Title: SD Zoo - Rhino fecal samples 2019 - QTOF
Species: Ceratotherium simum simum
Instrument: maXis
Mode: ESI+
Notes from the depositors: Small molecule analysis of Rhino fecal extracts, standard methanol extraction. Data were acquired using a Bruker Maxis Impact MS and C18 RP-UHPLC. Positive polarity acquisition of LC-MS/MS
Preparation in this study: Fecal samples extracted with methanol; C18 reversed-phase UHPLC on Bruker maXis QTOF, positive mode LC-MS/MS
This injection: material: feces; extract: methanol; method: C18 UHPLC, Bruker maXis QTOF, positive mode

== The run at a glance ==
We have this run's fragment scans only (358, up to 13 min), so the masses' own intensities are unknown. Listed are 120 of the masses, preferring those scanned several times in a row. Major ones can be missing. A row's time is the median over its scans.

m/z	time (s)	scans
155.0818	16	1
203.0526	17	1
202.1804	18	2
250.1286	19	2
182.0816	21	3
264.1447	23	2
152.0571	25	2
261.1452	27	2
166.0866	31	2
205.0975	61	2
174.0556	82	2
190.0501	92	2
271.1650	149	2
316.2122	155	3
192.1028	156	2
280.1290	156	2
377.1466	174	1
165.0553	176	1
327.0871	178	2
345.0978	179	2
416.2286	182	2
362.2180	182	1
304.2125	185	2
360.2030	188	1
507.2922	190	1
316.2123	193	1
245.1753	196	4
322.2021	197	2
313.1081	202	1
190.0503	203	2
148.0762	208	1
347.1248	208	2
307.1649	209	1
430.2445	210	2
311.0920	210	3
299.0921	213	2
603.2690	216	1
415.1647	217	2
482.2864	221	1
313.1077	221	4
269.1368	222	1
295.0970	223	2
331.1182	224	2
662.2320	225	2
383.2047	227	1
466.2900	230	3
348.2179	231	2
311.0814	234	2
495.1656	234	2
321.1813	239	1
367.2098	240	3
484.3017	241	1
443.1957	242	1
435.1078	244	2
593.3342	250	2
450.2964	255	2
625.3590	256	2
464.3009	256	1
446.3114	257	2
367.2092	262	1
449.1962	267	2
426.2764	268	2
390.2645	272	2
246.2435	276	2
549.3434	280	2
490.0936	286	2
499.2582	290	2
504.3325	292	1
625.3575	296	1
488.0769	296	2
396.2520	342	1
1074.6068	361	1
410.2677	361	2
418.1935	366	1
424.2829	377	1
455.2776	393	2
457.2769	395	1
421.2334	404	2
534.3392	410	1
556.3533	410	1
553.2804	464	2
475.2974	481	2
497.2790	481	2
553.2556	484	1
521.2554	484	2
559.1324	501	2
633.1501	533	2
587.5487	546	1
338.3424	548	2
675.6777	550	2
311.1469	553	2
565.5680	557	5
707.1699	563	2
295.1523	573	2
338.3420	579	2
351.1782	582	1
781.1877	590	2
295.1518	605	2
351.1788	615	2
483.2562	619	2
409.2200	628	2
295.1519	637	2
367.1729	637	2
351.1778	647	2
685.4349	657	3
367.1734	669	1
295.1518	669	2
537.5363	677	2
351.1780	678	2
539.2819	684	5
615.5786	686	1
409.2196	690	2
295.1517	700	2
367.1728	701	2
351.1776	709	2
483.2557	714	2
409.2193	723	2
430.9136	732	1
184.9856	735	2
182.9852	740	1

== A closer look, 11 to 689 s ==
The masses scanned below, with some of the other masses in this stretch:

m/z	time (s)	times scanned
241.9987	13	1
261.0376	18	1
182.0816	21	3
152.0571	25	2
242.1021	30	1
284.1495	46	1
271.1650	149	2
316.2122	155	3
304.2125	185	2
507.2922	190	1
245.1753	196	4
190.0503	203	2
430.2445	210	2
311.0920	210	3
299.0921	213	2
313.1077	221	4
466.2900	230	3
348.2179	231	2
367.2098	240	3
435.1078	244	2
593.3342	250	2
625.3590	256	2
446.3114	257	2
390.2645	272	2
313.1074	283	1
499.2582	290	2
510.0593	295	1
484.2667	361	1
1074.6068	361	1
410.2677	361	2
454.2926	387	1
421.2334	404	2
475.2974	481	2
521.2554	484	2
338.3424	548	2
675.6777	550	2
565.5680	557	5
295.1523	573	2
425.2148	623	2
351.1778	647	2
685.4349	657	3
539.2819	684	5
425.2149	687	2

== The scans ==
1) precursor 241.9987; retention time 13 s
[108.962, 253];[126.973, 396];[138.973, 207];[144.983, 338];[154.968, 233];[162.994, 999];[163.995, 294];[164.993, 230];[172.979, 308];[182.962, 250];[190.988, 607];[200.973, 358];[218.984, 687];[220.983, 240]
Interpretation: Likely inorganic or metal-containing ion.

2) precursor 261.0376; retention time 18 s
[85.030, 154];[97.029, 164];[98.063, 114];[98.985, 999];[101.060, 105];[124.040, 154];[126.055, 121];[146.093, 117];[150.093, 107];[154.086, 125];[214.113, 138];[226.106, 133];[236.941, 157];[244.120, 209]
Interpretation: Ion formula probably C6H14O9P+.

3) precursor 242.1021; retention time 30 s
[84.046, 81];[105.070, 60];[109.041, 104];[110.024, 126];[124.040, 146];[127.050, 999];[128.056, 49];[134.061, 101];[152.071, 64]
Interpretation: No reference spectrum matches. Formula: undetermined. Low-mass fragments fit 124.040 C6H6NO2+, 110.024 C5H4NO2+, 105.070 C8H9+.

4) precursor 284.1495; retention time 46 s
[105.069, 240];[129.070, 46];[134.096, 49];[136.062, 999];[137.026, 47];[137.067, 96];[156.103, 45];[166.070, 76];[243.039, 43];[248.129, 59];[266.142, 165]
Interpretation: Ion formula C14H22NO5+; adduct and structure open. This scan alone may not settle the call.

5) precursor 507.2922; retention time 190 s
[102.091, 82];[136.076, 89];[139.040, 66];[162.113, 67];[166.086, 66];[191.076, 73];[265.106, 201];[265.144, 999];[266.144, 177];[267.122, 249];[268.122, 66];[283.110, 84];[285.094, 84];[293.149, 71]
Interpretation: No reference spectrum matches. Formula: undetermined. Low-mass fragments fit 162.113 C7H16NO3+, 139.040 C7H7O3+.

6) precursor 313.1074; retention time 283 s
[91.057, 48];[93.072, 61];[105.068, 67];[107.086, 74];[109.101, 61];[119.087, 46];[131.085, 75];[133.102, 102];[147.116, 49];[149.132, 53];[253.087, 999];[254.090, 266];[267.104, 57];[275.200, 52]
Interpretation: Ion C18H17O5+, likely [M+H]+ of C18H16O5; structure open.
Peaks: 267.104 C17H15O3+ (CH2O2 lost); 253.087 C16H13O3+ (C2H4O2 lost); 133.102 C10H13+ (C8H4O5 lost); 107.086 C8H11+

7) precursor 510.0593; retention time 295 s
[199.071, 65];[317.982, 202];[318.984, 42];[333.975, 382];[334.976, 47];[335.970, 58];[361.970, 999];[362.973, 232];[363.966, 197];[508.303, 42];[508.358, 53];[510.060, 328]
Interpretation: Likely inorganic or metal-containing ion.

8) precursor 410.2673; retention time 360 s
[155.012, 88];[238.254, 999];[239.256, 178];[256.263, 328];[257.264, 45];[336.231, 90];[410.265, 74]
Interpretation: Lipid LPE O-14:1 (C19H40NO6P, [M+H]+); chains and positions are not fixed.
Peaks: 410.265 C19H41NO6P+ precursor; 336.231 C16H35NO4P+ (C3H6O2 lost); 256.263 C16H34NO+ (C3H7O5P lost); 238.254 C16H32N+ (C3H9O6P lost); 155.012 C3H8O5P+

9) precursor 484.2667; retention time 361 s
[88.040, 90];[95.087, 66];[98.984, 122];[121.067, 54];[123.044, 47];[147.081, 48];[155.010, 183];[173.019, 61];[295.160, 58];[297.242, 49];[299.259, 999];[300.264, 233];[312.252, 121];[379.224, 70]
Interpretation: Ion formula C21H43NO9P+; adduct and structure open.
Peaks: 379.224 C18H36O6P+ (C3H7NO3 lost); 299.259 C18H35O3+ (C3H8NO6P lost); 155.010 C3H8O5P+; 147.081 C10H11O+; 123.044 C7H7O2+; 98.984 H4O4P+; 88.040 C3H6NO2+

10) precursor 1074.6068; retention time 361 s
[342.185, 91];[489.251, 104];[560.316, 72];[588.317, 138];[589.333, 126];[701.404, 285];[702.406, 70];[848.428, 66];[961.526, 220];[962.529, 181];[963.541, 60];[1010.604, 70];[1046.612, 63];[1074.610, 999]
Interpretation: Ion C56H84N9O10S+, likely [M+H]+ of C56H83N9O10S; structure open.
Chance of each structure for C56H83N9O10S [M+H]+: CCC(C)C1N=C(O)C(CC(C)C)N=C(O)C(CC[S+](C)[O-])N=C(O)C(C(C)CC)N=C(O)C(C(C)C)N=C(O)C(Cc2ccccc2)N=C(O)C(Cc2ccccc2)N=C(O)C2CCCN2C(=O)C2CCCN2C1=O: 49%; Cyclolinopeptide C, CCC(C)C1NC(=O)C(CC[S+](C)[O-])NC(=O)C(C(C)CC)NC(=O)C(C(C)C)NC(=O)C(Cc2ccccc2)NC(=O)C(Cc2ccccc2)NC(=O)C2CCCN2C(=O)C2CCCN2C(=O)C(C(C)CC)NC1=O: 18%; something else: 33%
Peaks: 1074.610 C56H84N9O10S+ precursor; 1046.612 C55H84N9O9S+ (CO lost); 962.529 C52H76N5O10S+ (C4H8N4 lost)

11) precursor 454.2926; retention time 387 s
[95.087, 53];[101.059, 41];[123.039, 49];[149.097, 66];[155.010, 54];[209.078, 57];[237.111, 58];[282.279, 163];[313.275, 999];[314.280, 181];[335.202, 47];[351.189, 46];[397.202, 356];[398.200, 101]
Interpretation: Level 3: LPE 16:0 | C21H44NO7P | [M+H]+.
Peaks: 313.275 C19H37O3+ (C2H8NO4P lost); 282.279 C18H36NO+ (C3H9O6P lost); 155.010 C3H8O5P+; 149.097 C10H13O+; 95.087 C7H11+

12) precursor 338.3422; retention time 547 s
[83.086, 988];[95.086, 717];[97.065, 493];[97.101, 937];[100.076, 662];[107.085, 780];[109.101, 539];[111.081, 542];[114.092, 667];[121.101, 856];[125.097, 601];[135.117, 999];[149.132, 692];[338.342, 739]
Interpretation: Ion formula C22H44NO+; adduct and structure open.
Peaks: 338.342 C22H44NO+ precursor; 149.132 C11H17+; 135.117 C10H15+; 125.097 C8H13O+; 121.101 C9H13+; 114.092 C6H12NO+; 111.081 C7H11O+; 109.101 C8H13+; 107.085 C8H11+; 100.076 C5H10NO+; 97.101 C7H13+; 97.065 C6H9O+; 95.086 C7H11+; 83.086 C6H11+

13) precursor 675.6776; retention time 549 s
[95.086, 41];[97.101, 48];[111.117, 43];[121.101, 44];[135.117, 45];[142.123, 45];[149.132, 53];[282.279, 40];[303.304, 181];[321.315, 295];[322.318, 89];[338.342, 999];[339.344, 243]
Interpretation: Ion formula C44H87N2O2+; adduct and structure open.
Peaks: 338.342 C22H44NO+; 321.315 C22H41O+; 303.304 C22H39+; 282.279 C18H36NO+; 142.123 C8H16NO+; 135.117 C10H15+; 121.101 C9H13+; 111.117 C8H15+; 97.101 C7H13+; 95.086 C7H11+

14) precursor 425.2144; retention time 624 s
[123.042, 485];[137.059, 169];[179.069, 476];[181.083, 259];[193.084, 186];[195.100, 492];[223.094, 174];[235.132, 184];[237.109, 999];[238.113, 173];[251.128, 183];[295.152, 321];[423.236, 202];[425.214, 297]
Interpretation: Ion C20H34NaO8+, likely [M+Na]+ of C20H34O8; structure open.
Peaks: 425.214 C20H34NaO8+ precursor; 295.152 C14H24NaO5+ (C6H10O3 lost); 251.128 C14H19O4+; 237.109 C11H18NaO4+ (C9H16O4 lost); 235.132 C12H20NaO3+ (C8H14O5 lost); 223.094 C10H16NaO4+; 195.100 C9H16NaO3+; 193.084 C9H14NaO3+; 179.069 C8H12NaO3+; 123.042 C5H8NaO2+

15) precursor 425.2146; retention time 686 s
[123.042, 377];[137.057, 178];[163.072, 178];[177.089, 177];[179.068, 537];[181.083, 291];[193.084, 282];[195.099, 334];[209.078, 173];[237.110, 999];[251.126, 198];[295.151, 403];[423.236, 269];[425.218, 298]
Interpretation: Ion C20H34NaO8+, likely [M+Na]+ of C20H34O8; structure open.
Peaks: 425.218 C20H34NaO8+ precursor; 295.151 C14H24NaO5+ (C6H10O3 lost); 251.126 C12H20NaO4+ (C8H14O4 lost); 237.110 C11H18NaO4+ (C9H16O4 lost); 209.078 C9H14NaO4+; 195.099 C9H16NaO3+; 193.084 C9H14NaO3+; 181.083 C8H14NaO3+; 179.068 C8H12NaO3+; 177.089 C9H14NaO2+; 137.057 C6H10NaO2+; 123.042 C5H8NaO2+

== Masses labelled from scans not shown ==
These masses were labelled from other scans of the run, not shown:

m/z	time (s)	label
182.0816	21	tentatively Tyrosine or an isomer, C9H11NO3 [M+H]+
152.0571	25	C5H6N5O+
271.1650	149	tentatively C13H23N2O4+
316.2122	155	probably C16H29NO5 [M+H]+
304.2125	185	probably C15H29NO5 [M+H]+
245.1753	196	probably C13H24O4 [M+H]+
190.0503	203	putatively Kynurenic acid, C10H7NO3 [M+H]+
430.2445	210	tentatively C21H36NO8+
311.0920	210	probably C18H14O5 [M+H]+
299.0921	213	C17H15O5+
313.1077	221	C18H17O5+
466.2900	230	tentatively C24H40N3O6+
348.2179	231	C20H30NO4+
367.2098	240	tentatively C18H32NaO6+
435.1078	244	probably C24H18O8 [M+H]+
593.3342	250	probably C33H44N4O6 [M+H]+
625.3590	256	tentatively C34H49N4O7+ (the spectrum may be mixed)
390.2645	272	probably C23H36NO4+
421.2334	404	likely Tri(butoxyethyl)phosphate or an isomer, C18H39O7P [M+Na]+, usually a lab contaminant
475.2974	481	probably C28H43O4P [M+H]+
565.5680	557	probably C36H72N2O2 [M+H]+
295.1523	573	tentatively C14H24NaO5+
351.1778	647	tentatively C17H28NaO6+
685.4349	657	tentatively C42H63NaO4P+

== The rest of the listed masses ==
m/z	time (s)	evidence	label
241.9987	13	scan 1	probably an inorganic or metal-containing ion
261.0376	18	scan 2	tentatively C6H14O9P+
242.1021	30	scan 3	unlabelled
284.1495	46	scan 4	probably C14H22NO5+
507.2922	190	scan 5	unlabelled
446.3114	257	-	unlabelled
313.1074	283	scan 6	probably C18H16O5 [M+H]+
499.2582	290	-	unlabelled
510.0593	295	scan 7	probably an inorganic or metal-containing ion
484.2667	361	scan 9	C21H43NO9P+
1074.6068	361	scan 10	probably C56H83N9O10S [M+H]+
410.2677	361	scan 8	LPE O-14:1, C19H40NO6P [M+H]+
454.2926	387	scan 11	LPE 16:0, C21H44NO7P [M+H]+
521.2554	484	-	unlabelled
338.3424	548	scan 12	C22H44NO+
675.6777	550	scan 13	C44H87N2O2+
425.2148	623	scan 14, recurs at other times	probably C20H34O8 [M+Na]+ (perhaps background, or a peak's tail)
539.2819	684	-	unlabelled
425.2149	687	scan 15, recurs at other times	probably C20H34O8 [M+Na]+ (perhaps background, or a peak's tail)